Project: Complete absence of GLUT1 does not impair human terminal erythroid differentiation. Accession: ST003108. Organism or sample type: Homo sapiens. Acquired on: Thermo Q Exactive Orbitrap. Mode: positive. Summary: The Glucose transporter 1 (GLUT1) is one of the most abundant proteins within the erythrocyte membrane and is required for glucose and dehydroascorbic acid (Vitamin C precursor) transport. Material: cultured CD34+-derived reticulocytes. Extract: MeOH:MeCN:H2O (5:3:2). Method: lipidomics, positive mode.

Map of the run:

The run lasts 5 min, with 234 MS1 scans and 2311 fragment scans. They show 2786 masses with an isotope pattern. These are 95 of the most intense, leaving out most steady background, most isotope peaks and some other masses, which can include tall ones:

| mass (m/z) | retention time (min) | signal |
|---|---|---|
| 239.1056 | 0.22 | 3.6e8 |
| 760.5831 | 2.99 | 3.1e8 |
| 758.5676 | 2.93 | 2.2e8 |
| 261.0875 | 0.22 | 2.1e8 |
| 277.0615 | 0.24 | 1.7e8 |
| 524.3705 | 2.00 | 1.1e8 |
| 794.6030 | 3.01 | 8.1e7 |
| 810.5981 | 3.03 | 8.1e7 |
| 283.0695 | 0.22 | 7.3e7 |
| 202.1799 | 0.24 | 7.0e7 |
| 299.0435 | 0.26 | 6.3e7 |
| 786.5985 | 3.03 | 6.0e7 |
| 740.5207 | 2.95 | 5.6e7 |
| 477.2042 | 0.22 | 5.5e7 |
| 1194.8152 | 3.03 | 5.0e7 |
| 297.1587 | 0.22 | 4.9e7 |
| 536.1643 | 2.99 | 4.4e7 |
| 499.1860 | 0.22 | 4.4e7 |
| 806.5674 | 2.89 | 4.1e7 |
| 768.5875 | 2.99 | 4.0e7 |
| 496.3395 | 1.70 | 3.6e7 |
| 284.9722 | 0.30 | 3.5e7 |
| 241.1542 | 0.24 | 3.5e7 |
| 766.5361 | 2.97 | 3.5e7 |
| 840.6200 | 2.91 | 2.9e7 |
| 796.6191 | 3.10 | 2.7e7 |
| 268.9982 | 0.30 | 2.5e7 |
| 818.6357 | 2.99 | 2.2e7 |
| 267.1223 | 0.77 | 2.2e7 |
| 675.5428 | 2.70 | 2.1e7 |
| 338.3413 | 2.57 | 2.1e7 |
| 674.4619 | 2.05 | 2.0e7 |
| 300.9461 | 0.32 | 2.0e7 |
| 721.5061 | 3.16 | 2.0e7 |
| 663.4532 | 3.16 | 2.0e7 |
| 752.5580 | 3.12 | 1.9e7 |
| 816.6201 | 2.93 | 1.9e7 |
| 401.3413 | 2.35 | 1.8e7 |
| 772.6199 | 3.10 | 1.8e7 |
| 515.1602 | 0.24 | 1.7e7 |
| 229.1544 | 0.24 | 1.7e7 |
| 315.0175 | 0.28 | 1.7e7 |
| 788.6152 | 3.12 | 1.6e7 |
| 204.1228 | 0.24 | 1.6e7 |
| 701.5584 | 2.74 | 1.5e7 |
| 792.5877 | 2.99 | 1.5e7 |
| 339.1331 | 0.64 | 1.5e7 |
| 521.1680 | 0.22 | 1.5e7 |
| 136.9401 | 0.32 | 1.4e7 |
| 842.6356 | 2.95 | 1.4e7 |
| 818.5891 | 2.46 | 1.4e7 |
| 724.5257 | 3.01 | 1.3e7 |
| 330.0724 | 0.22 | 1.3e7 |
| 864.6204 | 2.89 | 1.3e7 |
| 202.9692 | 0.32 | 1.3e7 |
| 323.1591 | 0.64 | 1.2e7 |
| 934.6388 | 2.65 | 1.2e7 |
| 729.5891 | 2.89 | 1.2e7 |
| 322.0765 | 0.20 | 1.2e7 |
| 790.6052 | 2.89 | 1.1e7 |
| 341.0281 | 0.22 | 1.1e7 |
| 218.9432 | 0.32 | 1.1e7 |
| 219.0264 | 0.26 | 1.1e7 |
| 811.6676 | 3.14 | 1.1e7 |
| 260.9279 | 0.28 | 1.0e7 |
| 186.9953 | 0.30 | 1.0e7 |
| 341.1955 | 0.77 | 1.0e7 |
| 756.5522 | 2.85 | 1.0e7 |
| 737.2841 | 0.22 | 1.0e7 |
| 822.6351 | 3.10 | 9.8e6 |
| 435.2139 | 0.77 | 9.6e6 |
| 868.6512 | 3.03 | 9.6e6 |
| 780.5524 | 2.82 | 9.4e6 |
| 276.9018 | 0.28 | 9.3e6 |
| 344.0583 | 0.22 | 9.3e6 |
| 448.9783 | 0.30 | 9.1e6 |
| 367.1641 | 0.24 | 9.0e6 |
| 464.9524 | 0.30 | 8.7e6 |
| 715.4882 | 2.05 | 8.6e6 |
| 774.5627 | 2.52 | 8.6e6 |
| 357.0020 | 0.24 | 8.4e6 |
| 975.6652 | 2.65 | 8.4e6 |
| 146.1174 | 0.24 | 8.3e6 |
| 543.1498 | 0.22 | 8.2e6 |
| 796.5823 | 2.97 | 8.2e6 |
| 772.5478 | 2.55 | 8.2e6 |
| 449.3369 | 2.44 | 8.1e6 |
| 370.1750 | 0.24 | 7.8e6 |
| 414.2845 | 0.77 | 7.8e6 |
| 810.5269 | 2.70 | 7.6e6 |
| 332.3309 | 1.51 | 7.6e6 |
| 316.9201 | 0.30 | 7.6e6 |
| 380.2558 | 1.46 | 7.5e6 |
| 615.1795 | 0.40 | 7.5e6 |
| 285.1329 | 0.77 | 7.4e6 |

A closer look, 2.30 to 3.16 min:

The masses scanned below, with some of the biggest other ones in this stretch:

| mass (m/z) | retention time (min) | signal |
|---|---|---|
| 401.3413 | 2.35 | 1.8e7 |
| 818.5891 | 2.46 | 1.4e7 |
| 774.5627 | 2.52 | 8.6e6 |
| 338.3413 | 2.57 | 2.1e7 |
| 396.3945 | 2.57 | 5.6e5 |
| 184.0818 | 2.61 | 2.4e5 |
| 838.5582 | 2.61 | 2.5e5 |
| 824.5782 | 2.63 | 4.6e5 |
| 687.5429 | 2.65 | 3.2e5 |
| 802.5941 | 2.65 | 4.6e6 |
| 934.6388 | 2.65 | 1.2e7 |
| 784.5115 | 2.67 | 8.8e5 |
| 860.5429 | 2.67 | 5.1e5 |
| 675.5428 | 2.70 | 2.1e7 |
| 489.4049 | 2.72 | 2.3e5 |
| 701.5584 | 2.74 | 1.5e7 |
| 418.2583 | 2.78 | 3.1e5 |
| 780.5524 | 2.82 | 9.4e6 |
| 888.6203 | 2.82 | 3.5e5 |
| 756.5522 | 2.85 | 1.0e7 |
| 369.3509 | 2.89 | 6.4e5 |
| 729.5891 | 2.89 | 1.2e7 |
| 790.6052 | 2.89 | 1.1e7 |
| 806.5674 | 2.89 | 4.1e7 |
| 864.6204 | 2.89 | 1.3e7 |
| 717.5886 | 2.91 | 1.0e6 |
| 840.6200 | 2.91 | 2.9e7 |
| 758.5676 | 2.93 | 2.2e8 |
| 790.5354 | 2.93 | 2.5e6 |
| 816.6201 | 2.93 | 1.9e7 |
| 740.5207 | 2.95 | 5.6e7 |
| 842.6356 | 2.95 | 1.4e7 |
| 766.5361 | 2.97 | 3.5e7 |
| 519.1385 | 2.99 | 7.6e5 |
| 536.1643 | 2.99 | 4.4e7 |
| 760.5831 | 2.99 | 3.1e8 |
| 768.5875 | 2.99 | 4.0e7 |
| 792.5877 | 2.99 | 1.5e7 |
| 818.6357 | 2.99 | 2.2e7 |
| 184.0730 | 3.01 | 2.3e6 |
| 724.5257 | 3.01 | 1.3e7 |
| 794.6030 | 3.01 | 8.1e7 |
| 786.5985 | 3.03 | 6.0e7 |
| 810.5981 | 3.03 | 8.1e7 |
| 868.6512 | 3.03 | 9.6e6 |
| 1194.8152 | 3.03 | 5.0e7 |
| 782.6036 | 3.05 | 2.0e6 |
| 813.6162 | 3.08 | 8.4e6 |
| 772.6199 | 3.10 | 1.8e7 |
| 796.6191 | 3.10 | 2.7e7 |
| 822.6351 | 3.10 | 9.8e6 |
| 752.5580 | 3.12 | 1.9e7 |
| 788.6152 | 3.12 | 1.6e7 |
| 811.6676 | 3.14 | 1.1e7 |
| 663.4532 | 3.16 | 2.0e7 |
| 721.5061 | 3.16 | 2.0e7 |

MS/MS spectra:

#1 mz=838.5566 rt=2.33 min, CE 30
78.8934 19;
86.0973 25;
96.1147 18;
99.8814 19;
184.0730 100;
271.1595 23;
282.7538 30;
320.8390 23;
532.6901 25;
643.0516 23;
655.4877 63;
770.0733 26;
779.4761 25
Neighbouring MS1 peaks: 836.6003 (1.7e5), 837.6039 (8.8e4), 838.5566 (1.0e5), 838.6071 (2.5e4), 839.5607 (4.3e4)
Best ion formula, uncertain: C44H82NNaO10P+. Another ion of the same compound would help confirm this. (p = 0.75).
Peak formulas, by exact mass:
655.4877 = C41H68O4P+
86.0973 = C5H12N+

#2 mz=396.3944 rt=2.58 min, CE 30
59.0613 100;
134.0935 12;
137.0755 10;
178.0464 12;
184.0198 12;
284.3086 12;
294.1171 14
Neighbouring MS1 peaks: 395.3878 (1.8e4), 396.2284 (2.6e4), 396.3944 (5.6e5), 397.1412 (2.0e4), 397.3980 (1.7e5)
Tentative formulas, best first: C24H50N3O+, score 0.08.

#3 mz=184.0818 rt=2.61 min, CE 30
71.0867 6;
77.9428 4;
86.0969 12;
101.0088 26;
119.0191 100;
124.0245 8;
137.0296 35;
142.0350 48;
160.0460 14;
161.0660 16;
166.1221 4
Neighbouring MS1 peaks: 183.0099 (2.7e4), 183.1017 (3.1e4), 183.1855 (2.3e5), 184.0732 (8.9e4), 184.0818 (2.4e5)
Likely magnesium adduct ion: MgC7H14NO3+. (p = 0.67)

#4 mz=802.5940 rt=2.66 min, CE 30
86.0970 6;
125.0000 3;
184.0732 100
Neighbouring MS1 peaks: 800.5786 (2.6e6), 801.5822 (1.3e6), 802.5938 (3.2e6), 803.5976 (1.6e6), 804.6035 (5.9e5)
[M+H]+ of PC 36:2;O, C44H84NO9P. (p = 0.93).
Peak formulas, by exact mass:
184.0732 = C5H15NO4P+
86.0970 = C5H12N+

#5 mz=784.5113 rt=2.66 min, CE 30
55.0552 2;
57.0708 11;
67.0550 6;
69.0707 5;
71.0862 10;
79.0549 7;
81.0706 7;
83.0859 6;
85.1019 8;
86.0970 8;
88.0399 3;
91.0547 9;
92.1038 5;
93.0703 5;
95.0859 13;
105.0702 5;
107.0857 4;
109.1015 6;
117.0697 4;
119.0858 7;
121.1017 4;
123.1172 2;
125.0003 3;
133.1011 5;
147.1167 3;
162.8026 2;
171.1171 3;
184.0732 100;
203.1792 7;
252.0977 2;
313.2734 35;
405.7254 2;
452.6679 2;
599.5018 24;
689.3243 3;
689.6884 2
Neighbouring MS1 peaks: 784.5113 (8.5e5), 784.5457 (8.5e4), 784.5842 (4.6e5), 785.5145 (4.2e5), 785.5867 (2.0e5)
[M+H]+ of PS 36:4, C42H74NO10P. (p = 0.95).
Peak formulas, by exact mass:
313.2734 = C19H37O3+
203.1792 = C15H23+
184.0732 = C5H15NO4P+
133.1011 = C10H13+
121.1017 = C9H13+
119.0858 = C9H11+
109.1015 = C8H13+
105.0702 = C8H9+
95.0859 = C7H11+
93.0703 = C7H9+
91.0547 = C7H7+
86.0970 = C5H12N+
85.1019 = C6H13+
83.0859 = C6H11+
81.0706 = C6H9+
79.0549 = C6H7+
71.0862 = C5H11+
69.0707 = C5H9+
67.0550 = C5H7+
57.0708 = C4H9+

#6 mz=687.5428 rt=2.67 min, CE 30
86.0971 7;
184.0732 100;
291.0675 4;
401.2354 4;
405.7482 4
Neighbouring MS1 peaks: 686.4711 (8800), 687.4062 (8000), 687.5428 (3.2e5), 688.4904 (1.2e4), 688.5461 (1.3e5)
Level 3: SM 33:2;O2 | C38H75N2O6P | [M+H]+. Sum composition; the individual chains are not resolved.
Peak formulas, by exact mass:
184.0732 = C5H15NO4P+
86.0971 = C5H12N+

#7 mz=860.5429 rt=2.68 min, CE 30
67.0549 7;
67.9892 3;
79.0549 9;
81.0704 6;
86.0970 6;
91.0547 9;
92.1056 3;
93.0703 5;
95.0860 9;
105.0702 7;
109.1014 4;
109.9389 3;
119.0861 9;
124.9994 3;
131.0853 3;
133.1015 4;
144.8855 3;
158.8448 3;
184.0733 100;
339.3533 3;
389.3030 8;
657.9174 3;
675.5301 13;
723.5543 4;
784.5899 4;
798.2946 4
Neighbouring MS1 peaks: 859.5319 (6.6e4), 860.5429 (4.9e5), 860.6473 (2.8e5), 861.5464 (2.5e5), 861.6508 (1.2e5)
[M+H]+ of PS 42:8, C48H78NO10P. (p = 0.96).
Peak formulas, by exact mass:
184.0733 = C5H15NO4P+
119.0861 = C9H11+
105.0702 = C8H9+
95.0860 = C7H11+
93.0703 = C7H9+
91.0547 = C7H7+
86.0970 = C5H12N+
81.0704 = C6H9+
79.0549 = C6H7+
67.0549 = C5H7+

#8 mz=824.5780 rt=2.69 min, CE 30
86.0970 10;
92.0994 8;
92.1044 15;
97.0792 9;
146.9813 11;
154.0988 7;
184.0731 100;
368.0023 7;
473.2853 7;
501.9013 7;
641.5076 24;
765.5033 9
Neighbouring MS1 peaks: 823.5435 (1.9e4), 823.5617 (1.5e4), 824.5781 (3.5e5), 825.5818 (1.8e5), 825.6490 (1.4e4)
Elutes with scan 4, and together they fit one molecule, C44H84NO9P, as [M+H]+ there and [M+Na]+ here. So this ion is probably C44H84NNaO9P+.
Peak formulas, by exact mass:
765.5033 = C41H75NaO9P+
146.9813 = C2H5NaO4P+
86.0970 = C5H12N+

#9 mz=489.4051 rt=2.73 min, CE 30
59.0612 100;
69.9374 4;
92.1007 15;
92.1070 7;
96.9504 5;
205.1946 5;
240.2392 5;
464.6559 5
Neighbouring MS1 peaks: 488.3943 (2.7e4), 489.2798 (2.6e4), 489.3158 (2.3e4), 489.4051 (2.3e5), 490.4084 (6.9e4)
Tentative formulas, best first: C30H53N2O3+, score 0.45.

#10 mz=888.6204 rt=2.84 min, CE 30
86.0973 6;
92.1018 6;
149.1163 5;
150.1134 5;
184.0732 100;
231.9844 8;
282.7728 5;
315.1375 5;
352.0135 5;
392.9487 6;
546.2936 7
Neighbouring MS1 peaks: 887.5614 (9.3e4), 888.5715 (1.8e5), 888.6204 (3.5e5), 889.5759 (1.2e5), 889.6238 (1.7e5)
Unknown.

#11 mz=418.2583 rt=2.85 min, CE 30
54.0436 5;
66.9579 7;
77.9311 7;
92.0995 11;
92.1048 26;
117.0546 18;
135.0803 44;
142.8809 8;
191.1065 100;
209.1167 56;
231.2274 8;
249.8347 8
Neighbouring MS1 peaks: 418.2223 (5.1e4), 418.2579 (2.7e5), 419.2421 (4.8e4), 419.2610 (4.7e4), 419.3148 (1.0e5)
The ion is C24H36NO5+. Another ion of the same compound would help confirm this. (p = 0.95).
Peak formulas, by exact mass:
191.1065 = C12H15O2+
135.0803 = C9H11O+
117.0546 = C5H9O3+

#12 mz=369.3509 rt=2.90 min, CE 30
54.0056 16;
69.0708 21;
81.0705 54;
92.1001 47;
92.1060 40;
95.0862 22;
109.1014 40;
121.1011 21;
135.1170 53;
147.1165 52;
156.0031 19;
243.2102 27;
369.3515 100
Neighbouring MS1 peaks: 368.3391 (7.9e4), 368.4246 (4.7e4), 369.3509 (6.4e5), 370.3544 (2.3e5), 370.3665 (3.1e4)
Best ion formula, uncertain: C27H45+. (p = 0.79).
Peak formulas, by exact mass:
369.3515 = C27H45+ precursor
147.1165 = C11H15+
135.1170 = C10H15+
121.1011 = C9H13+
109.1014 = C8H13+
95.0862 = C7H11+
81.0705 = C6H9+
69.0708 = C5H9+

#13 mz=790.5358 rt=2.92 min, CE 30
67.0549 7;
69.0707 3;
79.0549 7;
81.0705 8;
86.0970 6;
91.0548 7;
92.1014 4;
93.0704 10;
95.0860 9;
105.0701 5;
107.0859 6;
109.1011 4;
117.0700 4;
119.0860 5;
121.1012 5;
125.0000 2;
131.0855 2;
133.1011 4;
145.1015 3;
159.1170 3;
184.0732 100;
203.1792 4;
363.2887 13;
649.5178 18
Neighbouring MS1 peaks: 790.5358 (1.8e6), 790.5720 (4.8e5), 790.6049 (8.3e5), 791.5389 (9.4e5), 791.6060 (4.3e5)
The ion is C45H77NO8P+. This scan alone may not settle the call. (p = 0.98).
Peak formulas, by exact mass:
184.0732 = C5H15NO4P+
121.1012 = C9H13+
119.0860 = C9H11+
107.0859 = C8H11+
105.0701 = C8H9+
95.0860 = C7H11+
93.0704 = C7H9+
91.0548 = C7H7+
86.0970 = C5H12N+
81.0705 = C6H9+
79.0549 = C6H7+
67.0549 = C5H7+

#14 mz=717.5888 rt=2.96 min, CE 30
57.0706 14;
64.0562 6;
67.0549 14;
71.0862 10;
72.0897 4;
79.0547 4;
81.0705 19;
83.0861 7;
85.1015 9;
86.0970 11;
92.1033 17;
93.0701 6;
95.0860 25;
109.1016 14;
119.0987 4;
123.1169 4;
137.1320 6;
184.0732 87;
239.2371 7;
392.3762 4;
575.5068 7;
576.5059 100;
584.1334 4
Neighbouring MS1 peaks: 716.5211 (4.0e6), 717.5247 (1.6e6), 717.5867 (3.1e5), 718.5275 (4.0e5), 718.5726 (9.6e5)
Likely the lipid SM 35:1;O2 (C40H81N2O6P, [M+H]+). (p = 0.89) The spectrum may be mixed.
Peak formulas, by exact mass:
239.2371 = C16H31O+
184.0732 = C5H15NO4P+
137.1320 = C10H17+
123.1169 = C9H15+
109.1016 = C8H13+
95.0860 = C7H11+
93.0701 = C7H9+
86.0970 = C5H12N+
85.1015 = C6H13+
83.0861 = C6H11+
81.0705 = C6H9+
79.0547 = C6H7+
71.0862 = C5H11+
67.0549 = C5H7+
57.0706 = C4H9+

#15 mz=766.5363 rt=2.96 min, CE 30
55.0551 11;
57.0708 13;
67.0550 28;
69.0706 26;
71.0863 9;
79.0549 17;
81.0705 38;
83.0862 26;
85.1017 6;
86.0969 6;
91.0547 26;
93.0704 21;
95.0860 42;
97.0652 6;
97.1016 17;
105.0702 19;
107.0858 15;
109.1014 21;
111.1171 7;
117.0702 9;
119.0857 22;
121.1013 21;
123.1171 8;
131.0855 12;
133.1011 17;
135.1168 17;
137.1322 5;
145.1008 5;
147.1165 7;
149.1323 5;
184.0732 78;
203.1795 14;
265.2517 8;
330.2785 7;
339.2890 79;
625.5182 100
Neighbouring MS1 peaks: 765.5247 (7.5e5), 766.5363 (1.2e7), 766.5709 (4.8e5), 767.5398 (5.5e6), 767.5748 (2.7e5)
The ion is C43H77NO8P+. (p = 1.00). Likely class: Glycerophospholipids.
Peak formulas, by exact mass:
339.2890 = C21H39O3+
203.1795 = C15H23+
184.0732 = C5H15NO4P+
149.1323 = C11H17+
147.1165 = C11H15+
145.1008 = C11H13+
137.1322 = C10H17+
135.1168 = C10H15+
133.1011 = C10H13+
131.0855 = C10H11+
123.1171 = C9H15+
121.1013 = C9H13+
119.0857 = C9H11+
117.0702 = C9H9+
111.1171 = C8H15+
109.1014 = C8H13+
107.0858 = C8H11+
105.0702 = C8H9+
97.1016 = C7H13+
97.0652 = C6H9O+
95.0860 = C7H11+
93.0704 = C7H9+
91.0547 = C7H7+
86.0969 = C5H12N+
85.1017 = C6H13+
83.0862 = C6H11+
81.0705 = C6H9+
79.0549 = C6H7+
71.0863 = C5H11+
69.0706 = C5H9+
67.0550 = C5H7+
57.0708 = C4H9+
55.0551 = C4H7+

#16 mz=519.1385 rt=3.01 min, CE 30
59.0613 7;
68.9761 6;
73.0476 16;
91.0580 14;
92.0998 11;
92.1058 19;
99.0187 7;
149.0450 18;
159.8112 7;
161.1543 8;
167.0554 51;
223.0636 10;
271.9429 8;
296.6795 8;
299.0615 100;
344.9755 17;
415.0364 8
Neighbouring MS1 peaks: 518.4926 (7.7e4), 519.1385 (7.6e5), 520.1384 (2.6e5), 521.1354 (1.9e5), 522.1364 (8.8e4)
Likely siloxane background ion. (p = 0.95)

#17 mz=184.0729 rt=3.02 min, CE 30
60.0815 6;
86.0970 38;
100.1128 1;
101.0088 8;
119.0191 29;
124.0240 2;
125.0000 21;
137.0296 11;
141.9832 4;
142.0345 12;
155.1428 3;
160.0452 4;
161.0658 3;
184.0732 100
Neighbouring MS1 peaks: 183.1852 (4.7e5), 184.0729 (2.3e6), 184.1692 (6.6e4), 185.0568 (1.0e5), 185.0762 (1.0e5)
The ion is C5H15NO4P+. Possibly formed in the source. (p = 1.00).
Peak formulas, by exact mass:
184.0732 = C5H15NO4P+ precursor
125.0000 = C2H6O4P+
86.0970 = C5H12N+
60.0815 = C3H10N+

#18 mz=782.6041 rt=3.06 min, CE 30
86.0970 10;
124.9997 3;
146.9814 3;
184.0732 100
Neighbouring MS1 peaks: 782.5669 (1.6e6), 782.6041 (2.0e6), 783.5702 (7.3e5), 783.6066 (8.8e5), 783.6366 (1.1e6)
Best ion formula, uncertain: C45H85NO7P+. (p = 0.85).
Peak formulas, by exact mass:
184.0732 = C5H15NO4P+
86.0970 = C5H12N+

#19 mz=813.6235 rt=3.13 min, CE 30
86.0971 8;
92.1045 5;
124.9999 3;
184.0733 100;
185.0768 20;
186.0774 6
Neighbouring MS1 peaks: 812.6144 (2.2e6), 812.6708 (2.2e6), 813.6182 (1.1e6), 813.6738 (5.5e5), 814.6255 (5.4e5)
Tentatively the lipid PC 38:3 (C46H86NO8P, [M+H]+). What was isolated is the M+1 isotope of that ion. (p = 0.57)

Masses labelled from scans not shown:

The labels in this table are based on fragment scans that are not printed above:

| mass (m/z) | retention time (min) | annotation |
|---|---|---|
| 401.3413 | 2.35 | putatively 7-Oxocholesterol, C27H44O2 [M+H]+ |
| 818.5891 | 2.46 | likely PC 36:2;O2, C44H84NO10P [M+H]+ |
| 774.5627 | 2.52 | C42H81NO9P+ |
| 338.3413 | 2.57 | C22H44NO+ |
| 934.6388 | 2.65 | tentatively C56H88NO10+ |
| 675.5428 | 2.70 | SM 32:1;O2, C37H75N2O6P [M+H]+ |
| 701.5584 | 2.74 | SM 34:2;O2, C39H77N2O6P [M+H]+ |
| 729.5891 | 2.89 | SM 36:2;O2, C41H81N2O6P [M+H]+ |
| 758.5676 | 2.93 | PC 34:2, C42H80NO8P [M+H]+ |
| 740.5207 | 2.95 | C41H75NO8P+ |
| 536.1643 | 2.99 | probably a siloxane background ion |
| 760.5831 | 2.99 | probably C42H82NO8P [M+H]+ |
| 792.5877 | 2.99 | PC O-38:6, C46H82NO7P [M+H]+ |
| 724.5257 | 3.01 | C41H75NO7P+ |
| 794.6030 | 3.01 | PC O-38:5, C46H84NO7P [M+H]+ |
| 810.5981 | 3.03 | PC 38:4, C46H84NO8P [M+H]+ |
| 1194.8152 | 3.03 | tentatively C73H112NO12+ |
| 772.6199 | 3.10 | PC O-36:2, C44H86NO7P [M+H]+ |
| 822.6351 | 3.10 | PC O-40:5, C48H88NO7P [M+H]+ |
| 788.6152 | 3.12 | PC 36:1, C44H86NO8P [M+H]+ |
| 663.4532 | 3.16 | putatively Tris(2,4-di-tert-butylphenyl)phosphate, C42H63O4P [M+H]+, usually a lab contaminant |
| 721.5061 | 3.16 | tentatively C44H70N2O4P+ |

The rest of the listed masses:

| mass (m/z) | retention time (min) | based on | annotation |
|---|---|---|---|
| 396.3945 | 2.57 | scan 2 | unknown |
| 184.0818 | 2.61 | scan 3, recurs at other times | probably a magnesium adduct ion (perhaps background, or a peak's tail) |
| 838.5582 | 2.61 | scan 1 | tentatively C44H82NNaO10P+ |
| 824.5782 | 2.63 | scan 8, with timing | probably [M+Na]+ of the molecule that gives 802.5941 (PC 36:2;O) |
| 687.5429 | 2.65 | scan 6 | SM 33:2;O2, C38H75N2O6P [M+H]+ |
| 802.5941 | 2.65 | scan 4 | PC 36:2;O, C44H84NO9P [M+H]+ |
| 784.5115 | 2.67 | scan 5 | PS 36:4, C42H74NO10P [M+H]+ |
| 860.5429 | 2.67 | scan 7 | PS 42:8, C48H78NO10P [M+H]+ |
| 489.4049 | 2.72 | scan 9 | unknown |
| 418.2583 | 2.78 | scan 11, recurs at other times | probably C24H36NO5+ (perhaps background, or a peak's tail) |
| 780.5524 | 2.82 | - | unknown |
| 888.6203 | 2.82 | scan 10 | unknown |
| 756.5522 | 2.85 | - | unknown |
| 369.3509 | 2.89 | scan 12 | tentatively C27H45+ |
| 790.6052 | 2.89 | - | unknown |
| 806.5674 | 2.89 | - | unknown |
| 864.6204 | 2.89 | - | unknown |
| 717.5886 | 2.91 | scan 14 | likely SM 35:1;O2, C40H81N2O6P [M+H]+ (the spectrum may be mixed) |
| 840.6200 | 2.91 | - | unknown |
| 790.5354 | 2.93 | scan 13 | probably C45H77NO8P+ |
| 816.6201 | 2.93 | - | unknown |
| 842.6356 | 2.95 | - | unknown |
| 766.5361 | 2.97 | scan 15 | C43H77NO8P+ |
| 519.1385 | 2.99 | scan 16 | probably a siloxane background ion |
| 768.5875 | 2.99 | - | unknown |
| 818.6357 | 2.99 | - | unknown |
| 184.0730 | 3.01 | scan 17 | C5H15NO4P+ |
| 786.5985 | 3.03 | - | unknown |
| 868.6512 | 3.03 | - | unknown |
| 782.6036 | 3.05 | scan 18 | tentatively C45H85NO7P+ |
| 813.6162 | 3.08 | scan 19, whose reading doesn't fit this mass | unknown |
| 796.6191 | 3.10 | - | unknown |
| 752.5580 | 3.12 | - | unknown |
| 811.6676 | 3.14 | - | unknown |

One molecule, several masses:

- At 2.65 min, 2 masses probably come from one molecule, PC 36:2;O (C44H84NO9P): 802.5941 [M+H]+ and 824.5782 [M+Na]+.